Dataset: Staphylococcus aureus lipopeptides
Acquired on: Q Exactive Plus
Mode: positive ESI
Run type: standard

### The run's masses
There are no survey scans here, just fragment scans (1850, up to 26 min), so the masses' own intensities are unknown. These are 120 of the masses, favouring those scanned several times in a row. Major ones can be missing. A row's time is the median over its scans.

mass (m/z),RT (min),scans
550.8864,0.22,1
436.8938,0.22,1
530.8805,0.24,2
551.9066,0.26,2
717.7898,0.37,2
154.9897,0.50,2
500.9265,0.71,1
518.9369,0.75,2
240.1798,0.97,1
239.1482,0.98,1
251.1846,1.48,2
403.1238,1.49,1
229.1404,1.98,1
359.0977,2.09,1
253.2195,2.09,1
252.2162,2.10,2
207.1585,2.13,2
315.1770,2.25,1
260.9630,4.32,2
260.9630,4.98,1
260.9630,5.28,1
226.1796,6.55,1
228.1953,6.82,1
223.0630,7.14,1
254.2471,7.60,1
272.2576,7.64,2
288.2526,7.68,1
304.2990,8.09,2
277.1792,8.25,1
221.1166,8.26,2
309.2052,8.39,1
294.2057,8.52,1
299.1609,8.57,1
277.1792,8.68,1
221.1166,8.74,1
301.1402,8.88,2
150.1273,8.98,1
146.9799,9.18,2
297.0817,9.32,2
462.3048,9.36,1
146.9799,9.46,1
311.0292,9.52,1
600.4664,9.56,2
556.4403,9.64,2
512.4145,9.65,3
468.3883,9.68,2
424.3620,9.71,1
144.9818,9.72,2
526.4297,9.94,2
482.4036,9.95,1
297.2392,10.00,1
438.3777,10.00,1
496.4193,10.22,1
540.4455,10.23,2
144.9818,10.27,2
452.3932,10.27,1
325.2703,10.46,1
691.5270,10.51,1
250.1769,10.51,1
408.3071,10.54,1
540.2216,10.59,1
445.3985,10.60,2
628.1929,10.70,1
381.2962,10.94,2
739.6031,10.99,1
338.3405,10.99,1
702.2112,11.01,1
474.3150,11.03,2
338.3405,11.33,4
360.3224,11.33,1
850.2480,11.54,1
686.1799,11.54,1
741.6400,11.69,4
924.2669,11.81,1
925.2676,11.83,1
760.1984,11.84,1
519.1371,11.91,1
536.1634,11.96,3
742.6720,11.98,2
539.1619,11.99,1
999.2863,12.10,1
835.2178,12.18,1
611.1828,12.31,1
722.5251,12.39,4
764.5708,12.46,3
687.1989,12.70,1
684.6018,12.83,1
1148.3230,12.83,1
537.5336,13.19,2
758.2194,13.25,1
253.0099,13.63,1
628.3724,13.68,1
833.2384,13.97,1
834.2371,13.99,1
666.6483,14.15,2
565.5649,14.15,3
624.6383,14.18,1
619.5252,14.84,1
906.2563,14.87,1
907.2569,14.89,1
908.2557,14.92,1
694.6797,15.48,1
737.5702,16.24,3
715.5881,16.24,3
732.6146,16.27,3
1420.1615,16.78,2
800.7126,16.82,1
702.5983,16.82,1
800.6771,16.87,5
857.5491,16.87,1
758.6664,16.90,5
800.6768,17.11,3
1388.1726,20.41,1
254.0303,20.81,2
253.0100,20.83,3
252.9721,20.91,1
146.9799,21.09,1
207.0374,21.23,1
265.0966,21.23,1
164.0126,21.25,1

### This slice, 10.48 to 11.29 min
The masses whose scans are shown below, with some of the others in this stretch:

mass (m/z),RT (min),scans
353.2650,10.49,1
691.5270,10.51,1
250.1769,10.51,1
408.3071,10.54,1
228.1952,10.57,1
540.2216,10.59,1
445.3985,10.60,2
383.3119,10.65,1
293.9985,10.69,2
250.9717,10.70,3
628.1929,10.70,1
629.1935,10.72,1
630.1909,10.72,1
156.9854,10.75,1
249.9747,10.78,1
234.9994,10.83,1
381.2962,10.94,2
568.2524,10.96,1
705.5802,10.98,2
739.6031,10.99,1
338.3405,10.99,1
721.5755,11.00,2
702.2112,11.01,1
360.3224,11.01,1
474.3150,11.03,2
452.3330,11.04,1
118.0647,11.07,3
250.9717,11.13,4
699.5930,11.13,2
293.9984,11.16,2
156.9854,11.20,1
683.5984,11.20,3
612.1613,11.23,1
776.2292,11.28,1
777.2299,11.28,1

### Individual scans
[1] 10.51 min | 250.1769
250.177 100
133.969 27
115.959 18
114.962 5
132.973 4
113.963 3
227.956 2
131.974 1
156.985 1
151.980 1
The ion is C13H25NNaO2+. Another ion of the same compound would help confirm this.

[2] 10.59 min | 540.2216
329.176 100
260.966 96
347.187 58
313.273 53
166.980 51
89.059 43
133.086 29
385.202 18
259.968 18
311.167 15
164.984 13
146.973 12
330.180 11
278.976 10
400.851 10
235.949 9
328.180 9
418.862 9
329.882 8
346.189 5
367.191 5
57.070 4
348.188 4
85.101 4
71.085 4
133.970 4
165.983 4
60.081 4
Low-mass fragments fit 133.086 C6H13O3+, 89.059 C4H9O2+.

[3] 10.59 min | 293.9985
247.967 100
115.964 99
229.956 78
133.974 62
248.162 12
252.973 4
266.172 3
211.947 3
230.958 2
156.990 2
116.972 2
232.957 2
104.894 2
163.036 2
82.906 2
Likely inorganic or metal-containing ion.

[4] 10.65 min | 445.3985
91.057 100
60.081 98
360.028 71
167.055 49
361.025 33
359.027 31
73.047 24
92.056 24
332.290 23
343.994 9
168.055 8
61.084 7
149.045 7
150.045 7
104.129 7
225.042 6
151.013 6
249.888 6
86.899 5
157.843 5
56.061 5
Likely siloxane background ion. A better scan would help confirm this.

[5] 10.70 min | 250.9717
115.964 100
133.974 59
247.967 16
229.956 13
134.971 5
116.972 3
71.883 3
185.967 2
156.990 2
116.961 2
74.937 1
Likely inorganic or metal-containing ion.

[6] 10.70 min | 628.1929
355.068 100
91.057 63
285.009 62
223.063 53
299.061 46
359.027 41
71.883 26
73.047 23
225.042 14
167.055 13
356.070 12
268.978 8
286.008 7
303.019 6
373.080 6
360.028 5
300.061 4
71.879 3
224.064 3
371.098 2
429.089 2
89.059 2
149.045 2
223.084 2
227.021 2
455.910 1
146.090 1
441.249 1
Likely siloxane background ion.

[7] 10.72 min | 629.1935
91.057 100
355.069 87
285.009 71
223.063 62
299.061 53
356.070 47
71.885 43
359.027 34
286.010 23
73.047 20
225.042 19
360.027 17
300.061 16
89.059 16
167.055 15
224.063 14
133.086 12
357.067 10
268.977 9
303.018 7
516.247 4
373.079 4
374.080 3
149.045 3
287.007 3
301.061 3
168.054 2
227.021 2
Likely siloxane background ion.

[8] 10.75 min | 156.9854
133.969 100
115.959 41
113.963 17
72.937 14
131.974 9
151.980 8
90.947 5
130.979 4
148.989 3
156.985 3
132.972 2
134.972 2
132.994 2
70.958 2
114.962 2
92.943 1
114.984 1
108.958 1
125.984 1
Likely inorganic or metal-containing ion.

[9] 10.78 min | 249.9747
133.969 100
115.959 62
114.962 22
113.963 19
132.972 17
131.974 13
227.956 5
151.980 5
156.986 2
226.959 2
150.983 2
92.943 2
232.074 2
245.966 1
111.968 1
Likely inorganic or metal-containing ion.

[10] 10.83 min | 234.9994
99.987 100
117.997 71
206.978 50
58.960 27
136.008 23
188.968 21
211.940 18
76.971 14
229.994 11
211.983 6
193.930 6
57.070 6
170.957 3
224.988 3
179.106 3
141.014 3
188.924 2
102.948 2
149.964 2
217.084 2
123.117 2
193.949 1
Likely inorganic or metal-containing ion.

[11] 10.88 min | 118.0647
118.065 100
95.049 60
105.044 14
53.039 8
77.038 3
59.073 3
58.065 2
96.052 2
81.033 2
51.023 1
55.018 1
Best ion formula, uncertain: C8H8N+.

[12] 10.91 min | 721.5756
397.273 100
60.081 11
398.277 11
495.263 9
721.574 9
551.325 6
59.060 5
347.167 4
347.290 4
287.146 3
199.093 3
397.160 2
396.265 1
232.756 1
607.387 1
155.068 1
Low-mass fragments fit 60.081 C3H10N+, 59.060 C2H7N2+.

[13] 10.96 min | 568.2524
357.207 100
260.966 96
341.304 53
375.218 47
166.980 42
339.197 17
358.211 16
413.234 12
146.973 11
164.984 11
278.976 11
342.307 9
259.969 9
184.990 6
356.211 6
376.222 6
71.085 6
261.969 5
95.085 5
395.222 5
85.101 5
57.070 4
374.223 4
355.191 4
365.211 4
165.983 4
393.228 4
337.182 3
Low-mass fragments fit 95.085 C7H11+, 71.085 C5H11+.

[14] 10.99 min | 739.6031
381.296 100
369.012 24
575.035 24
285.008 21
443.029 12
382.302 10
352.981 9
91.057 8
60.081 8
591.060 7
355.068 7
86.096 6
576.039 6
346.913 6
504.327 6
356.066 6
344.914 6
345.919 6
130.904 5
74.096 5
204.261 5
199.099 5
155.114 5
Low-mass fragments fit 86.096 C5H12N+, 74.096 C4H12N+, 60.081 C3H10N+.

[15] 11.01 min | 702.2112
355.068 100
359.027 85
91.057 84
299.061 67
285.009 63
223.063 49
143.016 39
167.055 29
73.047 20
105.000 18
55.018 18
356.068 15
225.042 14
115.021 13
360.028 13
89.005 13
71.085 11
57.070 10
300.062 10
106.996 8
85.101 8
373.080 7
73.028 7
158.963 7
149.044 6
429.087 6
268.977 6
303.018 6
Likely siloxane background ion.

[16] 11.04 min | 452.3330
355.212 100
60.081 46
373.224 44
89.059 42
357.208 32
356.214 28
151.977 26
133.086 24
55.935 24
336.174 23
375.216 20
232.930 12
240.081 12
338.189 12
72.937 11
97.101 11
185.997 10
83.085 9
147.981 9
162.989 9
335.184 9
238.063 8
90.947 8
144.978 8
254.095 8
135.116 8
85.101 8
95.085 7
Low-mass fragments fit 135.116 C10H15+, 133.086 C6H13O3+, 97.101 C7H13+, 95.085 C7H11+, 89.059 C4H9O2+, 85.101 C6H13+, 83.085 C6H11+, 60.081 C3H10N+.

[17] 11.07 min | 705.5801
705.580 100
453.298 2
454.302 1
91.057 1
[M+Na]+ of C42H82O4S; a weak lead is octadecyl 3-(3-octadecoxy-3-oxopropyl)sulfanylpropanoate, CCCCCCCCCCCCCCCCCCOC(=O)CCSCCC(=O)OCCCCCCCCCCCCCCCCCC or something close to it. A better scan would help confirm this.
Peaks:
  91.057: C4H11S+
  453.298: C24H46NaO4S+
  705.580: C42H82NaO4S+ precursor

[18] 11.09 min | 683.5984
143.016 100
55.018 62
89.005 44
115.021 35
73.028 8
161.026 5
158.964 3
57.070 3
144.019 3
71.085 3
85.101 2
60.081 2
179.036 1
Low-mass fragments fit 73.028 C3H5O2+, 55.018 C3H3O+. Formula candidates: C42H83O4S+, score 0.10.

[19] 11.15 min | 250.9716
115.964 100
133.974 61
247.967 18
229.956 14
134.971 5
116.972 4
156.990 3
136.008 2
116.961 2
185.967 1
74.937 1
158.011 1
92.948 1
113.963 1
Likely inorganic or metal-containing ion.

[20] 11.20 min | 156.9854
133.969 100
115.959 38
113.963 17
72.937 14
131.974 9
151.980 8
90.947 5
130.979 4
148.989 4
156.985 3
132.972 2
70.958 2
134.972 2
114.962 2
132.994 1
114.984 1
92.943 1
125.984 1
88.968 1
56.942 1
Likely inorganic or metal-containing ion.

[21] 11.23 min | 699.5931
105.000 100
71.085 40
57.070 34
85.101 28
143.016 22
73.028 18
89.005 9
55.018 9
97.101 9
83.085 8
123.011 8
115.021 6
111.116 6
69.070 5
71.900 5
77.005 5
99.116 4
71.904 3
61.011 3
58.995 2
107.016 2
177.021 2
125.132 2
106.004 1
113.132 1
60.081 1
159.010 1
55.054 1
Best ion formula, uncertain: C42H83O5S+. A better scan would help confirm this.
Candidates for C42H82O5S [M+H]+, with the chance of each:
  octadecyl 3-(3-octadecoxy-3-oxopropyl)sulfinylpropanoate, CCCCCCCCCCCCCCCCCCOC(=O)CCS(=O)CCC(=O)OCCCCCCCCCCCCCCCCCC (0.17)
  none of these (0.83)
Peaks:
  55.018: C3H3O+
  57.070: C4H9+
  69.070: C5H9+
  71.085: C5H11+
  73.028: C3H5O2+
  77.005: C2H5OS+
  83.085: C6H11+
  85.101: C6H13+
  89.005: C3H5OS+
  97.101: C7H13+
  105.000: C3H5O2S+
  111.116: C8H15+
  115.021: C5H7OS+
  123.011: C3H7O3S+
  143.016: C6H7O2S+

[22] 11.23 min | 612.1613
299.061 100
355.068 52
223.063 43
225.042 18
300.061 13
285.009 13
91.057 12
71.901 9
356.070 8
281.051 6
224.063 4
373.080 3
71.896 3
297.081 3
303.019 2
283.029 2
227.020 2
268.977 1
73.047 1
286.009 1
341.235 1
Likely siloxane background ion.

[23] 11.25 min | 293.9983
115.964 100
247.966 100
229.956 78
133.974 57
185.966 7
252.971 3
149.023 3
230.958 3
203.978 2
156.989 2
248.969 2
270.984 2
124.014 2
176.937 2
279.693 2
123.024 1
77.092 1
Likely inorganic or metal-containing ion.

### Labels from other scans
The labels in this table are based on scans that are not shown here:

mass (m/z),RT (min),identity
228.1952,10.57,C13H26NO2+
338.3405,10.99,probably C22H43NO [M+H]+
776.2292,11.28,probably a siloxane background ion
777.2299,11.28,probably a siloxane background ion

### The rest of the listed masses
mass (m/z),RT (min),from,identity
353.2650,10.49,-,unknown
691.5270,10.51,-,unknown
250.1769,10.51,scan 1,probably C13H25NNaO2+
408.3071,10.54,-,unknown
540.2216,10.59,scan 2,unknown
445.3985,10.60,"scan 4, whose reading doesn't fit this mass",unknown
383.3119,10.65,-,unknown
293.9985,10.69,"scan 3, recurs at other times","probably an inorganic or metal-containing ion (perhaps background, or a peak's tail)"
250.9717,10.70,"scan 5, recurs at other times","probably an inorganic or metal-containing ion (perhaps background, or a peak's tail)"
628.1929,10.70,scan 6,probably a siloxane background ion
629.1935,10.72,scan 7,probably a siloxane background ion
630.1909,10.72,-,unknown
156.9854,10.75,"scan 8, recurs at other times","probably an inorganic or metal-containing ion (perhaps background, or a peak's tail)"
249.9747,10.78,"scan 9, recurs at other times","probably an inorganic or metal-containing ion (perhaps background, or a peak's tail)"
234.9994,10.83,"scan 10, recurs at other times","probably an inorganic or metal-containing ion (perhaps background, or a peak's tail)"
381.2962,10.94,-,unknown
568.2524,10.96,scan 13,unknown
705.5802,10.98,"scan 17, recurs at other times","tentatively octadecyl 3-(3-octadecoxy-3-oxopropyl)sulfanylpropanoate or an isomer, C42H82O4S [M+Na]+, usually a lab contaminant (perhaps background, or a peak's tail)"
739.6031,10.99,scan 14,unknown
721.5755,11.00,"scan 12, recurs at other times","unknown (perhaps background, or a peak's tail)"
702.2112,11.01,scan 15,probably a siloxane background ion
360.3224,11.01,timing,probably [M+Na]+ of the molecule that gives 338.3405 (C22H43NO)
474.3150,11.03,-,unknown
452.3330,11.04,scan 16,unknown
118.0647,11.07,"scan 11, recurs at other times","tentatively C8H8N+ (perhaps background, or a peak's tail)"
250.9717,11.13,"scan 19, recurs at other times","probably an inorganic or metal-containing ion (perhaps background, or a peak's tail)"
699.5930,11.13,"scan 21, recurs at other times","tentatively C42H83O5S+ (perhaps background, or a peak's tail)"
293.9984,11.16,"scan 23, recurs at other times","probably an inorganic or metal-containing ion (perhaps background, or a peak's tail)"
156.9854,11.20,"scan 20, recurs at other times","probably an inorganic or metal-containing ion (perhaps background, or a peak's tail)"
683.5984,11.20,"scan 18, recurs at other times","unknown (perhaps background, or a peak's tail)"
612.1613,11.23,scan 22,probably a siloxane background ion

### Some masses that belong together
- At 10.99 min, 2 masses probably come from one molecule, C22H43NO: 338.3405 [M+H]+ and 360.3224 [M+Na]+.